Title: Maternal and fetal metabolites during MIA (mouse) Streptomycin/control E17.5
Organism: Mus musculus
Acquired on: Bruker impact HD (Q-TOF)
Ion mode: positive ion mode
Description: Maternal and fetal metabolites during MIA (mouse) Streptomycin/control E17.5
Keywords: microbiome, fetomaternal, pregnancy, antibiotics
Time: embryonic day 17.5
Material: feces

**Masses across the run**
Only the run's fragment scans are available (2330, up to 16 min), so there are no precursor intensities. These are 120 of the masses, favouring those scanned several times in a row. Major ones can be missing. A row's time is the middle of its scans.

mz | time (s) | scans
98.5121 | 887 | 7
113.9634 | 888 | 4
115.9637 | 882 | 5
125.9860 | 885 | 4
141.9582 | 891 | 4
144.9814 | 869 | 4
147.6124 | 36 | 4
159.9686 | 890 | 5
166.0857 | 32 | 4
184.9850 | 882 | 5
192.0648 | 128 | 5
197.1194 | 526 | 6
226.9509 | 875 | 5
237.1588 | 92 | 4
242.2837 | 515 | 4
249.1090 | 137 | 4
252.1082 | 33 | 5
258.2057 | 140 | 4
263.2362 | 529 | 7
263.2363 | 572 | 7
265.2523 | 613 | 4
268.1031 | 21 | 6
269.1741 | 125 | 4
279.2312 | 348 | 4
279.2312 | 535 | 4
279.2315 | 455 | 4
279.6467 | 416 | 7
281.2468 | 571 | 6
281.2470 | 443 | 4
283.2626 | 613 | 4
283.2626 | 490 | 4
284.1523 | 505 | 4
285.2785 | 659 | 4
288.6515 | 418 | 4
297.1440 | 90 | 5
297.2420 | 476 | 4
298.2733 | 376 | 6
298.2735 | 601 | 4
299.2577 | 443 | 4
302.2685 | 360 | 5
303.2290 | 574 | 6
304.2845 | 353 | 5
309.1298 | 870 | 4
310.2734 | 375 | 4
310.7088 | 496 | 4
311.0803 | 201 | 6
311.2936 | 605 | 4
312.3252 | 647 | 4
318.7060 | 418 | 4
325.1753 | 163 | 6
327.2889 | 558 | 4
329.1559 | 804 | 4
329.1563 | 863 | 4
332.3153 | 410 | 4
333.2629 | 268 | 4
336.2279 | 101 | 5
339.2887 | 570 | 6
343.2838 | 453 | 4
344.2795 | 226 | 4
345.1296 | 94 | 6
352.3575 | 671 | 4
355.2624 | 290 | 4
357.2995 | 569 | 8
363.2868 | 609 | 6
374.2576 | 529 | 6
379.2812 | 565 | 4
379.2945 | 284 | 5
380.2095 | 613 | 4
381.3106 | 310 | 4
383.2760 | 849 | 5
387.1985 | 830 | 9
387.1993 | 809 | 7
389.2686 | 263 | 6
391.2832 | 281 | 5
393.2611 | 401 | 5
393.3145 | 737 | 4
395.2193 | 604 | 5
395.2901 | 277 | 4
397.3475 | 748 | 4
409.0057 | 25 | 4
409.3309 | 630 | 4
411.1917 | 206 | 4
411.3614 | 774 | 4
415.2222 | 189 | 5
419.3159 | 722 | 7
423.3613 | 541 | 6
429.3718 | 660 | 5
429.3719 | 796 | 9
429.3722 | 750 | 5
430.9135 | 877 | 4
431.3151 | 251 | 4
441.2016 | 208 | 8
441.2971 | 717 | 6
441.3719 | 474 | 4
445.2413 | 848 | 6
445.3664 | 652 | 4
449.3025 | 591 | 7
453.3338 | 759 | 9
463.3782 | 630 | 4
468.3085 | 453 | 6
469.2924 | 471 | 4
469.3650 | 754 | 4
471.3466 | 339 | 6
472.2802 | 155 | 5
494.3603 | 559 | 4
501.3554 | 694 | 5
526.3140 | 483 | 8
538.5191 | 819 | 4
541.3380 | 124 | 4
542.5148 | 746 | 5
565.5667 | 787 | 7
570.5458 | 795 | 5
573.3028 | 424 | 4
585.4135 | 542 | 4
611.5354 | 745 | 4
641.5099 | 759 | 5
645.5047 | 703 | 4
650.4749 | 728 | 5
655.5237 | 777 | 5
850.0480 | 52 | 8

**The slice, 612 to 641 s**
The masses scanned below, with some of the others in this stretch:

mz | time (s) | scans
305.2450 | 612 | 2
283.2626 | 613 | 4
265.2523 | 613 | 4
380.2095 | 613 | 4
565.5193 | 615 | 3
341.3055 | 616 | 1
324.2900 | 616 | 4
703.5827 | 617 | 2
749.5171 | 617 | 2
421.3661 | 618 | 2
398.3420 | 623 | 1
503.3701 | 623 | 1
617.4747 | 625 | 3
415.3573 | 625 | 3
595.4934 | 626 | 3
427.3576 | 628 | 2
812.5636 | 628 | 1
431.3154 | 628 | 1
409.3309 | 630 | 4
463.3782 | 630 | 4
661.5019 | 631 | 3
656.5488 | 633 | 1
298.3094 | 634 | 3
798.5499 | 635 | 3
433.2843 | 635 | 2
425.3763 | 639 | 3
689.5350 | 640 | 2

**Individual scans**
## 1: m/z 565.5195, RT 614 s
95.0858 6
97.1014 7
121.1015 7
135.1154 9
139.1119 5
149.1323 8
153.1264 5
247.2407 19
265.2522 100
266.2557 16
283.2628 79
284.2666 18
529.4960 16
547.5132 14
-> Composition C36H69O4+; not identified further. Class: Fatty Acyls.
Fragment ions:
- 529.4960 C36H65O2+ loss of 2 H2O
- 283.2628 C18H35O2+
- 265.2522 C18H33O+
- 247.2407 C18H31+
- 153.1264 C10H17O+
- 149.1323 C11H17+
- 139.1119 C9H15O+
- 121.1015 C9H13+
- 97.1014 C7H13+
- 95.0858 C7H11+

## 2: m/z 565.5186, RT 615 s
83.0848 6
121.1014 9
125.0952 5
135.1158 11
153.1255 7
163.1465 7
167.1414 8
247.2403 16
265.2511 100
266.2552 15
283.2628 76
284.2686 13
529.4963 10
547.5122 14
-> Composition C36H69O4+; not identified further. Class: Fatty Acyls.
Fragment ions:
- 529.4963 C36H65O2+ loss of 2 H2O
- 283.2628 C18H35O2+
- 265.2511 C18H33O+
- 247.2403 C18H31+
- 135.1158 C10H15+
- 125.0952 C8H13O+
- 121.1014 C9H13+
- 83.0848 C6H11+

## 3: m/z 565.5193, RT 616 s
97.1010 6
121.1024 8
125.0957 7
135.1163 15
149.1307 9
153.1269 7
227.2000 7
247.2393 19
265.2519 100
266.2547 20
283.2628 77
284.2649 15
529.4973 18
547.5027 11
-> Composition C36H69O4+; not identified further. Class: Fatty Acyls.
Fragment ions:
- 529.4973 C36H65O2+ loss of 2 H2O
- 283.2628 C18H35O2+
- 265.2519 C18H33O+
- 227.2000 C14H27O2+
- 153.1269 C10H17O+
- 135.1163 C10H15+
- 125.0957 C8H13O+
- 97.1010 C7H13+

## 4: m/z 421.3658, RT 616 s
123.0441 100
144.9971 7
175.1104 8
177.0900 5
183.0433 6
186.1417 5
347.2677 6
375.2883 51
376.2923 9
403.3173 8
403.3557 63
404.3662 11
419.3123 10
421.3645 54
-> Likely formula C27H48O3 ([M+H]+, ion C27H49O3+).
Fragment ions:
- 421.3645 C27H49O3+ precursor
- 403.3557 C27H47O2+ loss of H2O
- 177.0900 C11H13O2+
- 175.1104 C12H15O+
- 123.0441 C7H7O2+

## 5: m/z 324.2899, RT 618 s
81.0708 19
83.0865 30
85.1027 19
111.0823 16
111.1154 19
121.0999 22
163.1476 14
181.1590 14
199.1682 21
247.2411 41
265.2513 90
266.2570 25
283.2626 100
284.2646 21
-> Composition C20H38NO2+; not identified further.
Fragment ions:
- 283.2626 C18H35O2+ loss of C2H3N
- 265.2513 C18H33O+ loss of C2H5NO
- 247.2411 C18H31+ loss of C2H7NO2
- 199.1682 C12H23O2+ loss of C8H15N
- 181.1590 C12H21O+ loss of C8H17NO
- 163.1476 C12H19+ loss of C8H19NO2
- 121.0999 C9H13+

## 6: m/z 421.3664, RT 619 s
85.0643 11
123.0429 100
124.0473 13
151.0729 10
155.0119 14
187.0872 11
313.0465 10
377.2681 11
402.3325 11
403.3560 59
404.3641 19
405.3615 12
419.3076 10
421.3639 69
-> Composition C27H49O3+; not identified further.
Fragment ions:
- 421.3639 C27H49O3+ precursor
- 404.3641 C27H48O2+•
- 403.3560 C27H47O2+ loss of H2O
- 123.0429 C7H7O2+
- 85.0643 C5H9O+

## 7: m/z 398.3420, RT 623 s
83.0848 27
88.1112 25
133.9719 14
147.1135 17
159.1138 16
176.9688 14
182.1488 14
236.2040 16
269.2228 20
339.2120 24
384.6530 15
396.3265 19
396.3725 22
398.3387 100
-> Composition C27H44NO+; not identified further. A better scan would help confirm this. Some main peaks are unassigned, so the spectrum may be mixed.

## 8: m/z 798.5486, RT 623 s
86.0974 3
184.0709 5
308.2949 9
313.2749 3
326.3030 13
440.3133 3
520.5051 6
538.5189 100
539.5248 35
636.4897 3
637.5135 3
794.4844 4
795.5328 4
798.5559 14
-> Likely formula C40H80NO12P ([M+H]+, ion C40H81NO12P+). Class: Sphingolipids.
Fragment ions:
- 798.5559 C40H81NO12P+ precursor
- 538.5189 C34H68NO3+
- 520.5051 C34H66NO2+
- 326.3030 C20H40NO2+
- 308.2949 C20H38NO+

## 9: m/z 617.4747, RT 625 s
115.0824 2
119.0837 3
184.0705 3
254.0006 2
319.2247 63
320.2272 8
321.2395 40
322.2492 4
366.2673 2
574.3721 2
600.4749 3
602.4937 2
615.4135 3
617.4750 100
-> Likely formula C36H66O6 ([M+Na]+, ion C36H66NaO6+).
Fragment ions:
- 617.4750 C36H66NaO6+ precursor
- 321.2395 C18H34NaO3+

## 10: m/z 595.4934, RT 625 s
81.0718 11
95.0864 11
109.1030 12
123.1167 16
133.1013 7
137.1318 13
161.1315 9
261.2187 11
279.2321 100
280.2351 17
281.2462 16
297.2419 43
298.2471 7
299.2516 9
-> Appears at about the same time as scan 9, and together they fit one molecule, C36H66O6, as [M+Na]+ there and [M+H]+ here. The ion is then C36H67O6+.
Fragment ions:
- 297.2419 C18H33O3+
- 281.2462 C18H33O2+
- 279.2321 C18H31O2+
- 161.1315 C12H17+
- 137.1318 C10H17+
- 133.1013 C10H13+
- 123.1167 C9H15+
Possible structures for C36H66O6 [M+H]+ (probability):
- 0.07 CCCCCCC(O)CC1OC1CCCCCCCC(=O)OC(CC=CCCCCCCCC(=O)O)CCCCCC
- 0.93 other

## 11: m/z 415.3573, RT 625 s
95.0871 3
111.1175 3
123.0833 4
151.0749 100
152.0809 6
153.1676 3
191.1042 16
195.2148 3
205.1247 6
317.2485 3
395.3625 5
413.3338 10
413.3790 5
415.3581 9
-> Composition C28H47O2+; not identified further. A better scan would help confirm this.
Fragment ions:
- 415.3581 C28H47O2+ precursor
- 151.0749 C9H11O2+
Possible structures for C28H46O2 [M+H]+ (probability):
- 0.12 CC(=CCCC1(C)CCc2cc(O)c(C)c(C)c2O1)CCCC(C)CCCC(C)C
- 0.10 CC(C)=CCCC(C)CCCC(C)CCCC1(C)CCc2cc(O)c(C)c(C)c2O1
- 0.09 CC(=CCCC(C)CCCC1(C)CCc2cc(O)c(C)c(C)c2O1)CCCC(C)C
- 0.05 CC(=CCCC(C)CCCC1(C)CCc2c(C)c(O)cc(C)c2O1)CCCC(C)C
- 0.04 CC(C)=CCCC(C)CCCC(C)CCCC1(C)CCc2c(C)c(O)cc(C)c2O1
- 0.60 other

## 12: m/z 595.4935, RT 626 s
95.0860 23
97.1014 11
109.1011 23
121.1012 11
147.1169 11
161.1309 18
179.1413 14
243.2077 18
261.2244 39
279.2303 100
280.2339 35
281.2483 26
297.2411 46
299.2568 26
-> Elutes with scan 9, and the two masses fit one molecule, C36H66O6, as [M+Na]+ there and [M+H]+ here. The ion is then C36H67O6+.
Fragment ions:
- 299.2568 C18H35O3+
- 297.2411 C18H33O3+
- 279.2303 C18H31O2+
- 147.1169 C11H15+
- 121.1012 C9H13+
- 109.1011 C8H13+
- 97.1014 C7H13+
- 95.0860 C7H11+

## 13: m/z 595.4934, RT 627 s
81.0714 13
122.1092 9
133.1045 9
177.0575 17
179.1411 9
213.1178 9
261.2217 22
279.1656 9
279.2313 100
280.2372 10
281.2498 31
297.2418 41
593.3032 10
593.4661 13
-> Comes out with scan 9, and together they fit one molecule, C36H66O6, as [M+Na]+ there and [M+H]+ here. So this ion is probably C36H67O6+.
Fragment ions:
- 297.2418 C18H33O3+
- 279.2313 C18H31O2+
- 261.2217 C18H29O+

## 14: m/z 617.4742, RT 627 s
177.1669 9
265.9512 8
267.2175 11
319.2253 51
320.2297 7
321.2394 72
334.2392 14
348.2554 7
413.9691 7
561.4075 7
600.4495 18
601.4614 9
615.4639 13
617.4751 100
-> Tentative composition C36H66NaO6+.
Fragment ions:
- 617.4751 C36H66NaO6+ precursor
- 321.2394 C18H34NaO3+
- 319.2253 C20H31O3+

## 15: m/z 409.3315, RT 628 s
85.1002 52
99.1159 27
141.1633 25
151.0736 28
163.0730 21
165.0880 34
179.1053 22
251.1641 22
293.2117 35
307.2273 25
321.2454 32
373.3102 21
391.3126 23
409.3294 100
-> Losses from the precursor: 2 H2O to 373.3102. Fragments with one fitting formula: 141.1633 C10H21+, 99.1159 C7H15+, 85.1002 C6H13+. No formula scored well. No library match.

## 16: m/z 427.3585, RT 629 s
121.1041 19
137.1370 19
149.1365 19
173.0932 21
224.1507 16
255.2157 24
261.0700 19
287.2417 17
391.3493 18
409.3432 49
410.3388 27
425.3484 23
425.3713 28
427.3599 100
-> No formula scored well. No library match.

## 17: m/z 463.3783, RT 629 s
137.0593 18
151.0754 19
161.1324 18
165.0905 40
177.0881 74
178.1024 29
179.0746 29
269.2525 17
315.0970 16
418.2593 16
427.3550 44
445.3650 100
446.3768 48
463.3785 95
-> Tentative composition C29H51O4+.

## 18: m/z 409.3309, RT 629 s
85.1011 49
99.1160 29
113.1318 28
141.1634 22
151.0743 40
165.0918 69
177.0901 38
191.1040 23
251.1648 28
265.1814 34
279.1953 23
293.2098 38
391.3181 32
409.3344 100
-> Fragments with one fitting formula: 141.1634 C10H21+, 113.1318 C8H17+, 99.1160 C7H15+, 85.1011 C6H13+. No formula scored well. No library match.

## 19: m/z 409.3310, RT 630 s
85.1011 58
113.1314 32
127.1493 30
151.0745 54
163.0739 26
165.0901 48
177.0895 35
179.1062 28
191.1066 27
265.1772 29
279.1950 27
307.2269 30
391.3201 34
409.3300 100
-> Precursor ion composition C25H45O4+; no structure assigned.
Fragment ions:
- 409.3300 C25H45O4+ precursor
- 391.3201 C25H43O3+ loss of H2O
- 307.2269 C19H31O3+ loss of C6H14O
- 279.1950 C17H27O3+ loss of C8H18O
- 191.1066 C12H15O2+
- 179.1062 C11H15O2+
- 165.0901 C10H13O2+
- 163.0739 C10H11O2+
- 151.0745 C9H11O2+
- 113.1314 C8H17+
- 85.1011 C6H13+

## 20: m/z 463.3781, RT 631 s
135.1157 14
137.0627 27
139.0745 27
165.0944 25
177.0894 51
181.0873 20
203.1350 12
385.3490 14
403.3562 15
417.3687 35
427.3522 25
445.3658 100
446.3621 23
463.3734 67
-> Losses from the precursor: H2O to 445.3658, C2H4O2 to 403.3562. Fragments with one fitting formula: 135.1157 C10H15+. No formula scored well. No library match.

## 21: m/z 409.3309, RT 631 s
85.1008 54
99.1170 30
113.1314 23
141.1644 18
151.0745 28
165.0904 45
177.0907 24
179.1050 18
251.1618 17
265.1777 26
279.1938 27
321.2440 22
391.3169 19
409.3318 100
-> C25H45O4+ fits the precursor's mass; [M+H]+ of C25H44O4. Structure not assigned.
Fragment ions:
- 409.3318 C25H45O4+ precursor
- 279.1938 C17H27O3+ loss of C8H18O
- 177.0907 C11H13O2+
- 165.0904 C10H13O2+
- 151.0745 C9H11O2+
- 141.1644 C10H21+
- 113.1314 C8H17+
- 99.1170 C7H15+
- 85.1008 C6H13+

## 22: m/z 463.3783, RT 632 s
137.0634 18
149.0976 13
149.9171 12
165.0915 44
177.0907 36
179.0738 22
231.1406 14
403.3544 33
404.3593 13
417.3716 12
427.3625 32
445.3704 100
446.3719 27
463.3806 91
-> Losses from the precursor: CH2O2 to 417.3716. No formula scored well. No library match.

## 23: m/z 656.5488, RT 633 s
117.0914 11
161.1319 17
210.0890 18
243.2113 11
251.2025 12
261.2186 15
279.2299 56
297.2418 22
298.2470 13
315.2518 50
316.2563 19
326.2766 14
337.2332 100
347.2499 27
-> Fragments with one fitting formula: 161.1319 C12H17+, 117.0914 C6H13O2+. No formula scored well. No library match.

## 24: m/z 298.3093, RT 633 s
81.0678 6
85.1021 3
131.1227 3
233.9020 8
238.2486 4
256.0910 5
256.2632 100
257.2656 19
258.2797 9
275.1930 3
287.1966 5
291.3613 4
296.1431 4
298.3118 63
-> Losses from the precursor: C3H6 to 256.2632. Tentative formulas, best first: C19H40NO+ 0.18. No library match.

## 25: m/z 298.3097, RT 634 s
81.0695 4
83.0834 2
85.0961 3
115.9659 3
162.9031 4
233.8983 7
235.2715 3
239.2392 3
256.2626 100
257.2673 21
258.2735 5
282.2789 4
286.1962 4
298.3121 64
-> Losses from the precursor: C3H6 to 256.2626. Tentative formulas, best first: C19H40NO+ 0.49. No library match.

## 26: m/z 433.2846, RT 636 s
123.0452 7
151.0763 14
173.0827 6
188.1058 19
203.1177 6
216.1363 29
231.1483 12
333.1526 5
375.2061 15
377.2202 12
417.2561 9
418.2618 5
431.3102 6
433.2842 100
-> Tentative composition C28H37N2O2+.

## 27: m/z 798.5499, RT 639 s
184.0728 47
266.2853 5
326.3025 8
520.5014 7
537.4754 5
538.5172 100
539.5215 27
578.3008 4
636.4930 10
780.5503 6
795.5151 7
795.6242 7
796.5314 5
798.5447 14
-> Tentatively the lipid PI-Cer 34:0;O3 (C40H80NO12P, [M+H]+).
Fragment ions:
- 798.5447 C40H81NO12P+ precursor
- 636.4930 C34H71NO7P+ loss of C6H10O5
- 538.5172 C34H68NO3+
- 184.0728 C5H15NO4P+

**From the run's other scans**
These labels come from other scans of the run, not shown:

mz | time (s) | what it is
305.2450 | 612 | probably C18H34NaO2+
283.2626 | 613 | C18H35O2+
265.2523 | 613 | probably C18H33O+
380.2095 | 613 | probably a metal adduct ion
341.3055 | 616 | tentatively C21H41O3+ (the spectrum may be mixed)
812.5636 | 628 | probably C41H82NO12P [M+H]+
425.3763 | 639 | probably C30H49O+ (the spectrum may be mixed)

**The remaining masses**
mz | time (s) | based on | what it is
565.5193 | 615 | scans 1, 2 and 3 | C36H69O4+
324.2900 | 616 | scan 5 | C20H38NO2+
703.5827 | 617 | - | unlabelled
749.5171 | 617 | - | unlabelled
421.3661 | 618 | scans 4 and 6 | probably C27H48O3 [M+H]+
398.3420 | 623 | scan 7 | probably C27H44NO+ (the spectrum may be mixed)
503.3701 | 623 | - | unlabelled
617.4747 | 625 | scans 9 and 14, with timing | probably [M+Na]+ of the molecule that gives 595.4934 (C36H66O6)
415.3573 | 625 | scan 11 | probably C28H47O2+
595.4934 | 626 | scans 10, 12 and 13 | probably C36H66O6 [M+H]+
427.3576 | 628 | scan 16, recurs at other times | unlabelled (perhaps background, or a peak's tail)
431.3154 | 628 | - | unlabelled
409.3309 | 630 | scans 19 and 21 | probably C25H44O4 [M+H]+
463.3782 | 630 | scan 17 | tentatively C29H51O4+
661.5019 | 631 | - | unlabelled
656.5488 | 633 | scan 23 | unlabelled
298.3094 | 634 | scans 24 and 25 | unlabelled
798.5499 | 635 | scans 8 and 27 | tentatively PI-Cer 34:0;O3, C40H80NO12P [M+H]+
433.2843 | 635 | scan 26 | tentatively C28H37N2O2+
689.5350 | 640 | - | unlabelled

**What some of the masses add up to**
- At 626 s, 2 masses probably come from one molecule, C36H66O6: 595.4934 [M+H]+ and 617.4747 [M+Na]+.